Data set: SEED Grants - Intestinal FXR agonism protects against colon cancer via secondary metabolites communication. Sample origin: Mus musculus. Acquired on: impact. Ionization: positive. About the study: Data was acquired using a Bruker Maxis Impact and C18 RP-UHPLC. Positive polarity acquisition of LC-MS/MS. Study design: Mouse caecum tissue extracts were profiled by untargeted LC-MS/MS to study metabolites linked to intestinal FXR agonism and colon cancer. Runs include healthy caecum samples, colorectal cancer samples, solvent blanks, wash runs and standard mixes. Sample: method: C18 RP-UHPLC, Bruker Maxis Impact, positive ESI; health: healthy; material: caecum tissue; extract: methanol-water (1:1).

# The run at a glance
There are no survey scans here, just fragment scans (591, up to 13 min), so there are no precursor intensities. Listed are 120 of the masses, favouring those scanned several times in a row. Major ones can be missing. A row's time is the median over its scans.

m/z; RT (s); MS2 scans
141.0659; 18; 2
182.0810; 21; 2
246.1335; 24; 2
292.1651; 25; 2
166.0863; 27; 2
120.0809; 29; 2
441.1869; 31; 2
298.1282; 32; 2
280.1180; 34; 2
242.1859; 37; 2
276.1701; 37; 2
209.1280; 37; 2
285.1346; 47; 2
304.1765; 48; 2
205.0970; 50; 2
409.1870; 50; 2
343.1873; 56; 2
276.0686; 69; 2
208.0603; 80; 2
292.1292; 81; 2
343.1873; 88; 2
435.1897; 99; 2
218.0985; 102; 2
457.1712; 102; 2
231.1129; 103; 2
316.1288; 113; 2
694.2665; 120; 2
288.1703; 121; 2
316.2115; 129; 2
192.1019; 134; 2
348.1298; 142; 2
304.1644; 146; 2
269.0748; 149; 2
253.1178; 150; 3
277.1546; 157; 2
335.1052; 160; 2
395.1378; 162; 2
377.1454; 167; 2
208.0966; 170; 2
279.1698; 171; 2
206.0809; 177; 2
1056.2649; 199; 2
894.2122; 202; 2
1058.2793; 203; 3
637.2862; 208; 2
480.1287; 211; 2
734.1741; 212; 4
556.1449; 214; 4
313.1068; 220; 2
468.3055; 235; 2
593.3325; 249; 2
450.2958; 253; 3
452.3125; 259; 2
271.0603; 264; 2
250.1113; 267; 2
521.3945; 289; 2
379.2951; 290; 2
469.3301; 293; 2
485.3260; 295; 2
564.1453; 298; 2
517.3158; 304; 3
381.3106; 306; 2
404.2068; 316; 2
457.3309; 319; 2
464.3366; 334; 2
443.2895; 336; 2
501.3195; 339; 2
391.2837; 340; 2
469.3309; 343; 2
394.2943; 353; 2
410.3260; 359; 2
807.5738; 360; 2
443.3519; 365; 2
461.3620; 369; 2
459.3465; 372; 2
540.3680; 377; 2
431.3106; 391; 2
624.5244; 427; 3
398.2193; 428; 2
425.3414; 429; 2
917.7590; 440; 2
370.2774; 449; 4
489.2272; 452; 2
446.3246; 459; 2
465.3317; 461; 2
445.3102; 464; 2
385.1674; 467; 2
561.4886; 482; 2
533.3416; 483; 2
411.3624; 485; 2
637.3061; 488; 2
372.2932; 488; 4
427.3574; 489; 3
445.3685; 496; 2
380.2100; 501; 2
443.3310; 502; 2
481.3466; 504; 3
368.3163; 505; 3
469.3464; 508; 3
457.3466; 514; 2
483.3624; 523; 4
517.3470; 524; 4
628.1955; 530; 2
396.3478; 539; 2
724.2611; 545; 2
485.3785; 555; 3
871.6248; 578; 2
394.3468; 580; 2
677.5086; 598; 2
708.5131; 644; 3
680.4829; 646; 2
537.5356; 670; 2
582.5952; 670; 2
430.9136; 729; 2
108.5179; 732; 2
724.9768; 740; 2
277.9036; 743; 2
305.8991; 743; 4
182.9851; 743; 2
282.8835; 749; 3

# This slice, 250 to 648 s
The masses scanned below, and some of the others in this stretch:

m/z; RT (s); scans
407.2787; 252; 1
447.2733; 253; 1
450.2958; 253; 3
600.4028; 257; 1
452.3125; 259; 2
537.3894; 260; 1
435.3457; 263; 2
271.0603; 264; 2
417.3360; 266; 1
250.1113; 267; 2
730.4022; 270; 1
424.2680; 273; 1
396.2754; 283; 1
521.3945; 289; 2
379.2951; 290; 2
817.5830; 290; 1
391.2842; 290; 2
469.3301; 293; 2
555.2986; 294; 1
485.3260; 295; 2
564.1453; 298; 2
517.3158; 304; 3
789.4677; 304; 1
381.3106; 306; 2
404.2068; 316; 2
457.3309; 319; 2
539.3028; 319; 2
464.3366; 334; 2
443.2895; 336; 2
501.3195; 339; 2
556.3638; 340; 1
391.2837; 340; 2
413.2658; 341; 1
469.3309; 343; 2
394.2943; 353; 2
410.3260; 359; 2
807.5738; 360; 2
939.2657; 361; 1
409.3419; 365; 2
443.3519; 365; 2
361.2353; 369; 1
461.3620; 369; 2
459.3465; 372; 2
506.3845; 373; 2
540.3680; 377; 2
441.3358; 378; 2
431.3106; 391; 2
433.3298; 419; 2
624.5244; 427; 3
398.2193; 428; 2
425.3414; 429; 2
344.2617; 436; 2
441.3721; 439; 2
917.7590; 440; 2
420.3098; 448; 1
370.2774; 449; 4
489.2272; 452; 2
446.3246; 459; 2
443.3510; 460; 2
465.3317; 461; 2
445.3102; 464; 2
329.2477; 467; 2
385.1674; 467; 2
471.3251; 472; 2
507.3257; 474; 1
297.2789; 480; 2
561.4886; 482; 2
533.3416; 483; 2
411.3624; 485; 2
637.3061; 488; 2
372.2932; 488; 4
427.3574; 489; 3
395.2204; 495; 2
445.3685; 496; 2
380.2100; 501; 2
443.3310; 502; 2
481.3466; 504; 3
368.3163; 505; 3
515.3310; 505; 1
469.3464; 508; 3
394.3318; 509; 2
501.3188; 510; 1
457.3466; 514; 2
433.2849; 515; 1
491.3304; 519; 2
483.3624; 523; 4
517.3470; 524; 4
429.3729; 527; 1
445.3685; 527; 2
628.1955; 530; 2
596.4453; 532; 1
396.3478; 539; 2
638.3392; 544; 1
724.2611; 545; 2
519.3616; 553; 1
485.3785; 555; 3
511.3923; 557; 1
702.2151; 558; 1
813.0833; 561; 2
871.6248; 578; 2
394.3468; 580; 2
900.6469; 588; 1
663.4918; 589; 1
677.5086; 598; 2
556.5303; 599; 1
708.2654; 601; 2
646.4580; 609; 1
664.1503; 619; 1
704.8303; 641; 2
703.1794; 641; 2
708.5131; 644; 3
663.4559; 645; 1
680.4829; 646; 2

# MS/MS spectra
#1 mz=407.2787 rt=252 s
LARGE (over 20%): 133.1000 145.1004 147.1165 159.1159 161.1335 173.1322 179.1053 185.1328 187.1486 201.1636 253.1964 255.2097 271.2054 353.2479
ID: Ion C24H39O5+, likely [M+H]+ of C24H38O5; structure open. Likely class: Steroids and steroid derivatives.
Peak formulas, by exact mass:
  145.1004 = C11H13+
  147.1165 = C11H15+
  159.1159 = C12H15+
  173.1322 = C13H17+
  185.1328 = C14H17+
  187.1486 = C14H19+
  201.1636 = C15H21+
  255.2097 = C19H27+ (C5H12O5 lost)
  271.2054 = C19H27O+ (C5H12O4 lost)
  353.2479 = C24H33O2+ (3 H2O lost)

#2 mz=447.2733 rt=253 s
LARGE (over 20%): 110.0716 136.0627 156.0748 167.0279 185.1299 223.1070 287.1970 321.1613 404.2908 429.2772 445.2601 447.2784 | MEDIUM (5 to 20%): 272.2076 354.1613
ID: Fragments with one fitting formula: 110.0716 C5H8N3+. Possible markers: 110.0716 (histidine immonium). No formula scored well. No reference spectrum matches.

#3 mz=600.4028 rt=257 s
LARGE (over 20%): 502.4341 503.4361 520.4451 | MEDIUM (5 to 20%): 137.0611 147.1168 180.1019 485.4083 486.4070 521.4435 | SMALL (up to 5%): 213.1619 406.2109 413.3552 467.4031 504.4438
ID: Neutral losses: SO3 to 520.4451. Fragments with one fitting formula: 147.1168 C11H15+. No formula scored well. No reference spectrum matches.

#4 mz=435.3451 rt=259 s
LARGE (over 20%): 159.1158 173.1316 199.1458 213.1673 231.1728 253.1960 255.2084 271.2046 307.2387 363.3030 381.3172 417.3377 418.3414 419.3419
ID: The ion is C27H47O4+. Some main peaks are unassigned, so the spectrum may be mixed.

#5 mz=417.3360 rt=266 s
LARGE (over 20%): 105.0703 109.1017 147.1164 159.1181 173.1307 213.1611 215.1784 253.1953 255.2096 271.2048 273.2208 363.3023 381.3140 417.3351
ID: The ion is C27H45O3+.

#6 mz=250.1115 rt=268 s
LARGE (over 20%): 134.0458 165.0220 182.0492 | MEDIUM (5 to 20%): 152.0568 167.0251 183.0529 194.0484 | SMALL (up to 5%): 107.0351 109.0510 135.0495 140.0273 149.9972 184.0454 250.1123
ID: Ion C11H16N5S+, likely [M+H]+ of C11H15N5S; structure open. Likely class: Imidazopyrimidines.
Structure candidates for C11H15N5S [M+H]+, most likely first:
  N-(3-methylbut-2-enyl)-2-methylsulfanyl-7H-purin-6-amine, CSc1nc(NCC=C(C)C)c2[nH]cnc2n1, p=34%
  none of these, p=66%
Peak formulas, by exact mass:
  134.0458 = C5H4N5+ (C6H12S lost)
  165.0220 = C6H5N4S+ (C5H11N lost)
  182.0492 = C6H8N5S+ (C5H8 lost)
  194.0484 = C7H8N5S+ (C4H8 lost)
  250.1123 = C11H16N5S+ (precursor)

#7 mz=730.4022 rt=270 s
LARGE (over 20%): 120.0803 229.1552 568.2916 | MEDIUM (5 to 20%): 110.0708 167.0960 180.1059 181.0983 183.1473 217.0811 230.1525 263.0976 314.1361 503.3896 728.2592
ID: Fragments with one fitting formula: 120.0803 C8H10N+, 110.0708 C5H8N3+. Possible markers: 120.0803 (phenylalanine immonium). No formula scored well. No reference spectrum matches.

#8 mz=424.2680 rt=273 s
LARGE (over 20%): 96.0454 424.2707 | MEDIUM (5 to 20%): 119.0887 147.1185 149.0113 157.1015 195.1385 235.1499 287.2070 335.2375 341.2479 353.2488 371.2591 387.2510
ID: Fragments with one fitting formula: 157.1015 C12H13+. No formula scored well. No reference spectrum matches.

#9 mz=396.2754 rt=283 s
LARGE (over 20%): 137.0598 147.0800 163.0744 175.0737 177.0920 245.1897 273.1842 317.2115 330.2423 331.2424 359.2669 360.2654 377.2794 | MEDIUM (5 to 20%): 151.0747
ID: Fragments with one fitting formula: 137.0598 C8H9O2+. No formula scored well. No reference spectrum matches.

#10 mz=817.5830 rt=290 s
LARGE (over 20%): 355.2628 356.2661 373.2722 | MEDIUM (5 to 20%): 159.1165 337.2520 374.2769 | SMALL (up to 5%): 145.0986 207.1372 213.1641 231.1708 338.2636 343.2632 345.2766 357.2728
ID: The ion is C48H81O10+. Likely class: Steroids and steroid derivatives.
Peak formulas, by exact mass:
  159.1165 = C12H15+
  207.1372 = C13H19O2+
  337.2520 = C24H33O+
  355.2628 = C24H35O2+
  373.2722 = C24H37O3+

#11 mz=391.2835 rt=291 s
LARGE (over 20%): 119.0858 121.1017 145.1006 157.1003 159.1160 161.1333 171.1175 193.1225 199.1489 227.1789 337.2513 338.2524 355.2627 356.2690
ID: The ion is C24H39O4+. Likely class: Steroids and steroid derivatives.
Structure candidates for C24H38O4 [M+H]+, most likely first:
  3beta,6beta-Dihydroxychol-4-en-24-oic Acid, CC(CCC(=O)O)C1CCC2C3CC(O)C4=CC(O)CCC4(C)C3CCC12C, p=7%
  3alpha,12alpha-Dihydroxy-5beta-chol-8-en-24-oic Acid, CC(CCC(=O)O)C1CCC2C3=C(CC(O)C21C)C1(C)CCC(O)CC1CC3, p=4%
  7alpha-hydroxy-3-oxo-5beta-cholan-24-oate, CC(CCC(=O)O)C1CCC2C3C(O)CC4CC(=O)CCC4(C)C3CCC12C, p=3%
  none of these, p=86%
Peak formulas, by exact mass:
  119.0858 = C9H11+
  121.1017 = C9H13+
  145.1006 = C11H13+
  157.1003 = C12H13+
  159.1160 = C12H15+
  161.1333 = C12H17+
  171.1175 = C13H15+
  193.1225 = C12H17O2+ (C12H22O2 lost)
  199.1489 = C15H19+ (C9H20O4 lost)
  227.1789 = C17H23+ (C7H16O4 lost)
  337.2513 = C24H33O+ (3 H2O lost)
  355.2627 = C24H35O2+ (2 H2O lost)

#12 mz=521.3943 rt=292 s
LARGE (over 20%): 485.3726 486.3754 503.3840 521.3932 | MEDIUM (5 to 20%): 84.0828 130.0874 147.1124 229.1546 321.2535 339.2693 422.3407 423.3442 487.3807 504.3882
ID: Lys-DCA, CC(CCC(=O)NC(CCCCN)C(=O)O)C1CCC2C3CCC4CC(O)CCC4(C)C3CC(O)C12C or a close isomer (C30H52N2O5, [M+H]+). Likely class: Steroids and steroid derivatives.
Structure candidates for C30H52N2O5 [M+H]+, most likely first:
  Lys-DCA, CC(CCC(=O)NC(CCCCN)C(=O)O)C1CCC2C3CCC4CC(O)CCC4(C)C3CC(O)C12C, p=15%
  CC(CCC(=O)NCCCCC(N)C(=O)O)C1CCC2C3CCC4CC(O)CCC4(C)C3CC(O)C12C, p=3%
  none of these, p=82%
Peak formulas, by exact mass:
  147.1124 = C6H15N2O2+
  229.1546 = C11H21N2O3+
  321.2535 = C19H33N2O2+
  422.3407 = C29H44NO+
  485.3726 = C30H49N2O3+ (2 H2O lost)
  503.3840 = C30H51N2O4+ (H2O lost)
  521.3932 = C30H53N2O5+ (precursor)

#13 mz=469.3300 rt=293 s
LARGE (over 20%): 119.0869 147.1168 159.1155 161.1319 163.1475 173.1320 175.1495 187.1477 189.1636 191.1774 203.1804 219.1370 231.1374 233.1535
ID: The ion is C30H45O4+.
Peak formulas, by exact mass:
  147.1168 = C11H15+
  161.1319 = C12H17+
  163.1475 = C12H19+
  173.1320 = C13H17+
  187.1477 = C14H19+
  189.1636 = C14H21+
  219.1370 = C14H19O2+
  231.1374 = C15H19O2+
  233.1535 = C15H21O2+

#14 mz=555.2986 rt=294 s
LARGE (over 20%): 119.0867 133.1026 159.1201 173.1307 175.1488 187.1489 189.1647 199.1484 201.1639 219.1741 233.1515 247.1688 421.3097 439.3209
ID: Ion formula probably C29H47O8S+.

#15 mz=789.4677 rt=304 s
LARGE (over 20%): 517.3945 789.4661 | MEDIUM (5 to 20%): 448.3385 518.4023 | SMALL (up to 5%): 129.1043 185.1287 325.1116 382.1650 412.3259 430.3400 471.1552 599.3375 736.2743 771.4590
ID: Neutral losses: H2O to 771.4590. No formula scored well. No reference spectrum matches.

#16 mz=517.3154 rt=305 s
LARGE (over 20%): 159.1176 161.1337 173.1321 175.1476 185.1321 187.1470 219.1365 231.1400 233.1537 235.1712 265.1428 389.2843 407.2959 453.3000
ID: Ion C30H45O7+, likely [M+H]+ of C30H44O7; structure open.
Peak formulas, by exact mass:
  159.1176 = C12H15+
  173.1321 = C13H17+
  175.1476 = C13H19+
  185.1321 = C14H17+
  233.1537 = C15H21O2+
  265.1428 = C15H21O4+
  389.2843 = C28H37O+
  453.3000 = C29H41O4+ (CH2O2 + H2O lost)

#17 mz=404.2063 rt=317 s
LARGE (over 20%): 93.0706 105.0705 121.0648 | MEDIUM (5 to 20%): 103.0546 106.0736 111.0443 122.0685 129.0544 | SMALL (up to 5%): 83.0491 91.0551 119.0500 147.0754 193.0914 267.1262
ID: Ion C22H30NO6+, likely [M+NH4]+ of C22H26O6; structure open.
Structure candidates for C22H26O6 [M+NH4]+, most likely first:
  Cc1ccc(C2OC3COC(c4ccc(C)cc4)OC3C(C(O)CO)O2)cc1, p=46%
  Cc1ccc(C2OCC(C(O)C(O)C3COC(c4ccc(C)cc4)O3)O2)cc1, p=8%
  Cc1ccccc1C1OC2COC(c3ccccc3C)OC2C(C(O)CO)O1, p=5%
  Cc1ccc(C2OCC(C3OC(c4ccc(C)cc4)OC3C(O)CO)O2)cc1, p=5%
  none of these, p=36%
Peak formulas, by exact mass:
  93.0706 = C7H9+
  103.0546 = C8H7+
  105.0705 = C8H9+
  111.0443 = C6H7O2+
  121.0648 = C8H9O+
  129.0544 = C6H9O3+

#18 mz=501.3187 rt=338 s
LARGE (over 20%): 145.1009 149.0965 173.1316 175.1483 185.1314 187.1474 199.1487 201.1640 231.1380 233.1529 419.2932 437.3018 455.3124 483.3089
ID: The ion is C30H45O6+.
Peak formulas, by exact mass:
  145.1009 = C11H13+
  149.0965 = C10H13O+
  173.1316 = C13H17+
  175.1483 = C13H19+
  185.1314 = C14H17+
  187.1474 = C14H19+
  199.1487 = C15H19+
  201.1640 = C15H21+
  231.1380 = C15H19O2+
  233.1529 = C15H21O2+
  419.2932 = C29H39O2+
  483.3089 = C30H43O5+ (H2O lost)

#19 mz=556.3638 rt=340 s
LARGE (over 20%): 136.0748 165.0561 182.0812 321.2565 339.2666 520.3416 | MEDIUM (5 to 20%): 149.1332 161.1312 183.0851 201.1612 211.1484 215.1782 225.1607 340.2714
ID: Tyr-DCA, CC(CCC(=O)NC(Cc1ccc(O)cc1)C(=O)O)C1CCC2C3CCC4CC(O)CCC4(C)C3CC(O)C12C or a close isomer (C33H49NO6, [M+H]+). Likely class: Steroids and steroid derivatives.
Structure candidates for C33H49NO6 [M+H]+, most likely first:
  Tyr-DCA, CC(CCC(=O)NC(Cc1ccc(O)cc1)C(=O)O)C1CCC2C3CCC4CC(O)CCC4(C)C3CC(O)C12C, p=35%
  Tyr-CDCA, CC(CCC(=O)NC(Cc1ccc(O)cc1)C(=O)O)C1CCC2C3C(O)CC4CC(O)CCC4(C)C3CCC12C, p=5%
  none of these, p=60%
Peak formulas, by exact mass:
  136.0748 = C8H10NO+
  149.1332 = C11H17+
  182.0812 = C9H12NO3+
  211.1484 = C16H19+
  321.2565 = C24H33+
  520.3416 = C33H46NO4+ (2 H2O lost)

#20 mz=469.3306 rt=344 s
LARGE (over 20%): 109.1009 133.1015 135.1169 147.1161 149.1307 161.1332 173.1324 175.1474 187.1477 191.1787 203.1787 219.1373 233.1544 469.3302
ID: The ion is C30H45O4+. Likely class: Prenol lipids.
Peak formulas, by exact mass:
  109.1009 = C8H13+
  133.1015 = C10H13+
  135.1169 = C10H15+
  147.1161 = C11H15+
  161.1332 = C12H17+
  173.1324 = C13H17+
  175.1474 = C13H19+
  187.1477 = C14H19+
  191.1787 = C14H23+
  203.1787 = C15H23+
  219.1373 = C14H19O2+
  469.3302 = C30H45O4+ (precursor)

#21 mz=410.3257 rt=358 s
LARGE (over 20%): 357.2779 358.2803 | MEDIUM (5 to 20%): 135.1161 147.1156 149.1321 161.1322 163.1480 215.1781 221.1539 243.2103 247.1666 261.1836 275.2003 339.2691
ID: [M+NH4]+ of C24H40O4. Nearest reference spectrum Deoxycholic acid, CC(CCC(=O)O)C1CCC2C3CCC4CC(O)CCC4(C)C3CC(O)C12C; the fit is partial, so an isomer is as likely. Alternative with the same formula: ChenoDeoxyCholic acid (CC(CCC(=O)O)C1CCC2C3C(O)CC4CC(O)CCC4(C)C3CCC12C). Belongs to Lipids and lipid-like molecules > Steroids and steroid derivatives.
Peak formulas, by exact mass:
  135.1161 = C10H15+
  149.1321 = C11H17+
  161.1322 = C12H17+
  163.1480 = C12H19+
  221.1539 = C14H21O2+ (C10H23NO2 lost)
  339.2691 = C24H35O+
  357.2779 = C24H37O2+ (2 H2O + NH3 lost)

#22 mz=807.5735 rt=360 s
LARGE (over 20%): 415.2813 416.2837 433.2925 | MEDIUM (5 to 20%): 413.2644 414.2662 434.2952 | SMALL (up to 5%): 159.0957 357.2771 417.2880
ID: Elutes with scan 21, and the two masses fit one molecule, C24H40O4, as [M+NH4]+ there and [2M+Na]+ here. That would make the ion C48H80NaO8+.
Peak formulas, by exact mass:
  415.2813 = C24H40NaO4+
  433.2925 = C24H42NaO5+

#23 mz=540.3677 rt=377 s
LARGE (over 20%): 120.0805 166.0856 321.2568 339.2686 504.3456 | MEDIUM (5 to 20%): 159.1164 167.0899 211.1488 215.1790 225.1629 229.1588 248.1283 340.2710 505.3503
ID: Phe-DCA, C33H49NO5, [M+H]+, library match (level 2). SMILES CC(CCC(=O)NC(Cc1ccccc1)C(=O)O)C1CCC2C3CCC4CC(O)CCC4(C)C3CC(O)C12C Could also be Phenylalanine conjugated chenodeoxycholic acid (CC(CCC(=O)NC(Cc1ccccc1)C(=O)O)C1CCC2C3C(O)CC4CC(O)CCC4(C)C3CCC12C).
Peak formulas, by exact mass:
  120.0805 = C8H10N+
  159.1164 = C12H15+
  166.0856 = C9H12NO2+
  211.1488 = C16H19+
  215.1790 = C16H23+
  225.1629 = C17H21+
  229.1588 = C16H21O+
  248.1283 = C14H18NO3+
  321.2568 = C24H33+
  339.2686 = C24H35O+
  504.3456 = C33H46NO3+ (2 H2O lost)

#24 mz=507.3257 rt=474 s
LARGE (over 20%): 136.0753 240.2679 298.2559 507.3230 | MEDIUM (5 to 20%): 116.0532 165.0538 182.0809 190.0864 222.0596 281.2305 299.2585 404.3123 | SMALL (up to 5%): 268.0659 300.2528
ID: Fragments with one fitting formula: 136.0753 C8H10NO+. Possible markers: 136.0753 (tyrosine immonium). Tentative formulas, best first: C28H47N2O4S+ 0.09. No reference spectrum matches.

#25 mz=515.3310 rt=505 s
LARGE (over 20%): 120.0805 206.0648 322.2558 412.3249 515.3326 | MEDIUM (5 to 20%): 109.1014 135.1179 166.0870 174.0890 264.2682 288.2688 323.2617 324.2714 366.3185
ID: Ion formula probably C30H47N2O3S+. Likely class: Carboxylic acids and derivatives.
Peak formulas, by exact mass:
  109.1014 = C8H13+
  120.0805 = C8H10N+
  166.0870 = C9H12NO2+
  264.2682 = C18H34N+
  288.2688 = C20H34N+
  322.2558 = C20H36NS+ (C10H11NO3 lost)
  324.2714 = C20H38NS+ (C10H9NO3 lost)
  515.3326 = C30H47N2O3S+ (precursor)

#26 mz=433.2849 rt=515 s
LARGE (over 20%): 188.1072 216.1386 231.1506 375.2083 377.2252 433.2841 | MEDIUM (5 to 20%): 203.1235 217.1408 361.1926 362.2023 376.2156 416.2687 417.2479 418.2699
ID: Likely CCOc1ccc2c(c1)C(C)=CC(C)(C)N2c1cc(OCC)cc2c1NC(C)(C)C=C2C (C28H36N2O2, [M+H]+).

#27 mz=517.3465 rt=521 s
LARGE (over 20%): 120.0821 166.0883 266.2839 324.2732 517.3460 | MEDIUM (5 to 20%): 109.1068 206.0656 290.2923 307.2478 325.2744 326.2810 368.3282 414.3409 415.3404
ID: Ion C30H49N2O3S+, likely [M+H]+ of C30H48N2O3S; structure open.

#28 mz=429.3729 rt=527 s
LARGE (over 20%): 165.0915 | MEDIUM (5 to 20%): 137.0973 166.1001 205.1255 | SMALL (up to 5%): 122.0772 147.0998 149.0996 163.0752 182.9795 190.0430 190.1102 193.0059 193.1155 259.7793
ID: Ion formula probably C29H49O2+. This scan alone may not settle the call.
Peak formulas, by exact mass:
  163.0752 = C10H11O2+
  165.0915 = C10H13O2+

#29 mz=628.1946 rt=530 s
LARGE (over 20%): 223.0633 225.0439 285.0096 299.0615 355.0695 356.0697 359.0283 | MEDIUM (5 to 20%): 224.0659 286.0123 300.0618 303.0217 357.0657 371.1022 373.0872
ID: Likely siloxane background ion.

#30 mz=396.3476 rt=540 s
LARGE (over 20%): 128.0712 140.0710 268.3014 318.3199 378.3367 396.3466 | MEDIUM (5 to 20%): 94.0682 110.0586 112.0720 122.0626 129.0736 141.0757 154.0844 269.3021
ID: The ion is C24H46NO3+. This scan alone may not settle the call.
Peak formulas, by exact mass:
  128.0712 = C6H10NO2+
  140.0710 = C7H10NO2+
  378.3367 = C24H44NO2+ (H2O lost)
  396.3466 = C24H46NO3+ (precursor)

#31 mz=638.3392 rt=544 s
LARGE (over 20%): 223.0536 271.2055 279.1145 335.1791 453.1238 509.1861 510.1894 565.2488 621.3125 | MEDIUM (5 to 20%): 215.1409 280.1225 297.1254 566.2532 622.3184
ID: Tentatively CC(C)(C)c1ccc(OP2OCC3(CO2)COP(=O)(Oc2ccc(C(C)(C)C)cc2C(C)(C)C)OC3)c(C(C)(C)C)c1 (C33H50O7P2, [M+NH4]+).
Structure candidates for C33H50O7P2 [M+NH4]+, most likely first:
  CC(C)(C)c1ccc(OP2OCC3(CO2)COP(=O)(Oc2ccc(C(C)(C)C)cc2C(C)(C)C)OC3)c(C(C)(C)C)c1, p=53%
  none of these, p=47%
Peak formulas, by exact mass:
  271.2055 = C19H27O+
  279.1145 = C15H20O3P+
  280.1225 = C11H24NO3P2+
  297.1254 = C15H22O4P+
  335.1791 = C26H23+
  453.1238 = C21H27O7P2+ (C12H27N lost)
  509.1861 = C25H35O7P2+ (C8H19N lost)
  565.2488 = C29H43O7P2+ (C4H11N lost)

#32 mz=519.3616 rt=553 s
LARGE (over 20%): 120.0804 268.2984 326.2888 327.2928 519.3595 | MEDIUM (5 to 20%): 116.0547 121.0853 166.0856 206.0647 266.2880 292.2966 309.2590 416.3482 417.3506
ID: Ion C30H51N2O3S+, likely [M+H]+ of C30H50N2O3S; structure open.

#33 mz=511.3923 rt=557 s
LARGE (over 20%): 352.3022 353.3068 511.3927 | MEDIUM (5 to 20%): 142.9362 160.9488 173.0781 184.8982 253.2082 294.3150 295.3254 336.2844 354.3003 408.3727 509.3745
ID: Tentative formulas, best first: C29H55N2O3S+ 0.10. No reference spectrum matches.

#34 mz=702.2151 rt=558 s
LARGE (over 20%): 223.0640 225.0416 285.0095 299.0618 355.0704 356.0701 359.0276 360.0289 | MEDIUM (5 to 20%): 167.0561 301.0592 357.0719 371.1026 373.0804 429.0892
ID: Likely siloxane background ion.

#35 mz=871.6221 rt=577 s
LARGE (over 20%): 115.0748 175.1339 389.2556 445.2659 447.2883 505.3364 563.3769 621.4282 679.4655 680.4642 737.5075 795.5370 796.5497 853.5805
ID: Fragments with one fitting formula: 115.0748 C6H11O2+. No formula scored well. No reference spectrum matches.

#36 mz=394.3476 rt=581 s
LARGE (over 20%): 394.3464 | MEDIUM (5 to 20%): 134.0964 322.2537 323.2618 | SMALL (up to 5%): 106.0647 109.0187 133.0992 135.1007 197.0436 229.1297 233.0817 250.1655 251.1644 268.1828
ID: Ion C28H44N+, likely [M+H]+ of C28H43N; structure open. This scan alone may not settle the call.
Peak formulas, by exact mass:
  106.0647 = C7H8N+
  134.0964 = C9H12N+
  322.2537 = C23H32N+ (C5H12 lost)
  394.3464 = C28H44N+ (precursor)

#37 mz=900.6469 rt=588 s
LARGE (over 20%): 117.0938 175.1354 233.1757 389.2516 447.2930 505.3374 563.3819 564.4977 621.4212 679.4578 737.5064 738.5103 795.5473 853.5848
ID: No formula scored well. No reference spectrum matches.

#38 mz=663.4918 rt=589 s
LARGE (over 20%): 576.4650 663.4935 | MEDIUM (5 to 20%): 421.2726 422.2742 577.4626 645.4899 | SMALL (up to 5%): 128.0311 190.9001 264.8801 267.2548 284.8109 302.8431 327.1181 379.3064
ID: Ion formula probably C36H68N2NaO7+. This scan alone may not settle the call.

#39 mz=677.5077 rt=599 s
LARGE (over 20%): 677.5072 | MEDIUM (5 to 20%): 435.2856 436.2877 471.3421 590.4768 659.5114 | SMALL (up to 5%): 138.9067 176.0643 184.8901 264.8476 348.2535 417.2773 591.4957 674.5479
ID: The ion is C37H70N2NaO7+. This scan alone may not settle the call.

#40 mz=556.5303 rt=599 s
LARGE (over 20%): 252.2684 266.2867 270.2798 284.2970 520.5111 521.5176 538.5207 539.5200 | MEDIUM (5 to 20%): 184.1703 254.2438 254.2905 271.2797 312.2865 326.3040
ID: Ion C34H70NO4+, likely [M+H]+ of C34H69NO4; structure open.

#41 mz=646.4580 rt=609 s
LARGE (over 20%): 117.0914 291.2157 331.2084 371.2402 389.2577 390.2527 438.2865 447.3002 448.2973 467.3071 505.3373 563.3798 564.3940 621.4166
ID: Fragments with one fitting formula: 117.0914 C6H13O2+. No formula scored well. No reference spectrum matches.

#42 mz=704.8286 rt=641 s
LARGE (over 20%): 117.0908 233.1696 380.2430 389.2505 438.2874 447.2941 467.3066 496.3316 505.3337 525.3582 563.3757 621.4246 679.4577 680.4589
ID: Fragments with one fitting formula: 117.0908 C6H13O2+. No formula scored well. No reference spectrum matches.

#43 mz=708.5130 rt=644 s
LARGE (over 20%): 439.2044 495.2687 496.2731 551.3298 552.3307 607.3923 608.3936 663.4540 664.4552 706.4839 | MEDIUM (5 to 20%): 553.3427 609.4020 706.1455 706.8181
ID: Neutral losses: C2H7N to 663.4540. Tentative formulas, best first: C51H66NO+ 0.12. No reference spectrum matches.

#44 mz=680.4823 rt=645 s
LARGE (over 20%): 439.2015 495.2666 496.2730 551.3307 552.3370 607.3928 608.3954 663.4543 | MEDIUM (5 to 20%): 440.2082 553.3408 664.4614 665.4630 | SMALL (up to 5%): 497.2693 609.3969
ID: Likely Tris(2,4-di-tert-butylphenyl)phosphate, CC(C)(C)c1ccc(OP(=O)(Oc2ccc(C(C)(C)C)cc2C(C)(C)C)Oc2ccc(C(C)(C)C)cc2C(C)(C)C)c(C(C)(C)C)c1 (C42H63O4P, [M+NH4]+). Likely class: Organic phosphoric acids and derivatives.
Structure candidates for C42H63O4P [M+NH4]+, most likely first:
  Tris(2,4-di-tert-butylphenyl)phosphate, CC(C)(C)c1ccc(OP(=O)(Oc2ccc(C(C)(C)C)cc2C(C)(C)C)Oc2ccc(C(C)(C)C)cc2C(C)(C)C)c(C(C)(C)C)c1, p=80%
  none of these, p=20%
Peak formulas, by exact mass:
  439.2015 = C26H32O4P+
  495.2666 = C30H40O4P+ (C12H27N lost)
  496.2730 = C30H41O4P+•
  607.3928 = C38H56O4P+ (C4H11N lost)
  663.4543 = C42H64O4P+ (NH3 lost)
  664.4614 = C42H65O4P+•

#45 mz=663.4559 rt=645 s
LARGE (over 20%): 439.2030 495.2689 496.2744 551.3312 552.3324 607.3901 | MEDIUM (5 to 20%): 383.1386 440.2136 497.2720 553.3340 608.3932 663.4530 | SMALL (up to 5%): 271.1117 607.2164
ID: Comes out with scan 44, and together they fit one molecule, C42H63O4P, as [M+NH4]+ there and [M+H]+ here. Likely Tris(2,4-di-tert-butylphenyl)phosphate, CC(C)(C)c1ccc(OP(=O)(Oc2ccc(C(C)(C)C)cc2C(C)(C)C)Oc2ccc(C(C)(C)C)cc2C(C)(C)C)c(C(C)(C)C)c1 (C42H63O4P, [M+H]+).

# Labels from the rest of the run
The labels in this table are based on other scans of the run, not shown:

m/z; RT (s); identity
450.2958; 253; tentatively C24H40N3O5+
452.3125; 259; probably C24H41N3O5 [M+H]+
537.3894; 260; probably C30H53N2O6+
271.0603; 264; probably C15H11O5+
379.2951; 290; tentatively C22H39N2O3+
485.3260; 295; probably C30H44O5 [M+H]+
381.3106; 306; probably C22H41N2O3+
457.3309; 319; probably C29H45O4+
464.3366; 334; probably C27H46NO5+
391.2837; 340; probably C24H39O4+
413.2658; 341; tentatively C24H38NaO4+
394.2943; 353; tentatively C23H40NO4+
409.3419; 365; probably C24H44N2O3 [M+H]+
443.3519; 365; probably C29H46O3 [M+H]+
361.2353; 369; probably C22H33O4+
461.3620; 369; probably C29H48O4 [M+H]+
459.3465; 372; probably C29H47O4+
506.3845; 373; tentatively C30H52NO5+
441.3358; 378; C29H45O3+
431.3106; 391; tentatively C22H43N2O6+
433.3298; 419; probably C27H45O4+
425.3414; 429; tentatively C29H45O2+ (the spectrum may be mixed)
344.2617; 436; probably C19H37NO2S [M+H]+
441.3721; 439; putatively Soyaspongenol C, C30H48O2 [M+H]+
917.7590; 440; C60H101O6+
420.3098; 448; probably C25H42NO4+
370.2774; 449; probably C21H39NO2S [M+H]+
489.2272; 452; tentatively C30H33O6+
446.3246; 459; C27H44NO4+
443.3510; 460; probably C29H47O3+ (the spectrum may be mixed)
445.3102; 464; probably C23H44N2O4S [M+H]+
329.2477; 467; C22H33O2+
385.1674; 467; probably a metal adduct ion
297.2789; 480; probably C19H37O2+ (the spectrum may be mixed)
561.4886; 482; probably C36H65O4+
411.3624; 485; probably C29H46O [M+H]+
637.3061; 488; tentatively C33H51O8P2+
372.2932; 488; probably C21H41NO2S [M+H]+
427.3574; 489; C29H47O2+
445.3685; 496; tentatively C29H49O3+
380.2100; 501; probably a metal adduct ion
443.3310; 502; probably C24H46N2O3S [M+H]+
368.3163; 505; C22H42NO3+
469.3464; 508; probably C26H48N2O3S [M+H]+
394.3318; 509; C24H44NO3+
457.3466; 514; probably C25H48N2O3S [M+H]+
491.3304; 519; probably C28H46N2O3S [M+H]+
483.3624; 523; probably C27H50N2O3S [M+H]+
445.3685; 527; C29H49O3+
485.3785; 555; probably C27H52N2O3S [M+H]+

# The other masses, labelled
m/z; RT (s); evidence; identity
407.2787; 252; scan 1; probably C24H38O5 [M+H]+
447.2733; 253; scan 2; not assigned
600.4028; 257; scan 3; not assigned
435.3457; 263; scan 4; probably C27H47O4+ (the spectrum may be mixed)
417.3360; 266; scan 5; probably C27H45O3+
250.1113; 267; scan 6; probably C11H15N5S [M+H]+
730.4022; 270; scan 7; not assigned
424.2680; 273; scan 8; not assigned
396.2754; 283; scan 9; not assigned
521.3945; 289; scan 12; Lys-DCA or an isomer, C30H52N2O5 [M+H]+
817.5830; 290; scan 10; C48H81O10+
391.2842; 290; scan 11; C24H39O4+
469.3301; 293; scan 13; C30H45O4+
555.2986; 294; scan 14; tentatively C29H47O8S+
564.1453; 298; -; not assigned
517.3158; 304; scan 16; probably C30H44O7 [M+H]+
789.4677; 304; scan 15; not assigned
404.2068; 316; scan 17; probably C22H26O6 [M+NH4]+
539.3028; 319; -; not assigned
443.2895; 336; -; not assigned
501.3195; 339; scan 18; C30H45O6+
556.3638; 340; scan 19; Tyr-DCA or an isomer, C33H49NO6 [M+H]+
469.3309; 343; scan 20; C30H45O4+
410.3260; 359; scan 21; tentatively Deoxycholic acid or an isomer, C24H40O4 [M+NH4]+
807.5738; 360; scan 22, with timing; probably [2M+Na]+ of the molecule that gives 410.3260 (tentatively Deoxycholic acid or an isomer)
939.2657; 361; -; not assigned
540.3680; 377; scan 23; putatively Phe-DCA or an isomer, C33H49NO5 [M+H]+
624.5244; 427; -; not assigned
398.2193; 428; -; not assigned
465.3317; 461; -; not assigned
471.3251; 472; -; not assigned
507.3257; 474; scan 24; not assigned
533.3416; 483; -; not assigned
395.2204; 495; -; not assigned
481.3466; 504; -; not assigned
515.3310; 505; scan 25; tentatively C30H47N2O3S+
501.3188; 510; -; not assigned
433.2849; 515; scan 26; likely CCOc1ccc2c(c1)C(C)=CC(C)(C)N2c1cc(OCC)cc2c1NC(C)(C)C=C2C, C28H36N2O2 [M+H]+, usually a lab contaminant
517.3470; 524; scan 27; probably C30H48N2O3S [M+H]+
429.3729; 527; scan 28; tentatively C29H49O2+
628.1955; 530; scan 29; probably a siloxane background ion
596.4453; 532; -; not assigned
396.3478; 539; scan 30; probably C24H46NO3+
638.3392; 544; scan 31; tentatively CC(C)(C)c1ccc(OP2OCC3(CO2)COP(=O)(Oc2ccc(C(C)(C)C)cc2C(C)(C)C)OC3)c(C(C)(C)C)c1, C33H50O7P2 [M+NH4]+, usually a lab contaminant
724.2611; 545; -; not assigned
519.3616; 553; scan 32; probably C30H50N2O3S [M+H]+
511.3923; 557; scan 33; not assigned
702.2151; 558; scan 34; probably a siloxane background ion
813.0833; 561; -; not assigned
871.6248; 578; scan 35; not assigned
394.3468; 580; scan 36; probably C28H43N [M+H]+
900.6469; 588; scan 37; not assigned
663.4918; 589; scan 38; tentatively C36H68N2NaO7+
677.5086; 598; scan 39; probably C37H70N2NaO7+
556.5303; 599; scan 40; probably C34H69NO4 [M+H]+
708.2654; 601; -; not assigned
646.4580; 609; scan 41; not assigned
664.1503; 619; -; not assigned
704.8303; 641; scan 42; not assigned
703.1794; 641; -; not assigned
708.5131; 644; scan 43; not assigned
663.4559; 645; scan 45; likely Tris(2,4-di-tert-butylphenyl)phosphate, C42H63O4P [M+H]+, usually a lab contaminant
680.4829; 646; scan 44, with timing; probably [M+NH4]+ of the molecule that gives 663.4559 (likely Tris(2,4-di-tert-butylphenyl)phosphate), usually a lab contaminant

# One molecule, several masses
- At 359 s, 2 masses probably come from one molecule, tentatively Deoxycholic acid or an isomer (C24H40O4): 410.3260 [M+NH4]+ and 807.5738 [2M+Na]+.
- At 645 s, 2 masses probably come from one molecule, likely Tris(2,4-di-tert-butylphenyl)phosphate (C42H63O4P), usually a lab contaminant: 663.4559 [M+H]+ and 680.4829 [M+NH4]+.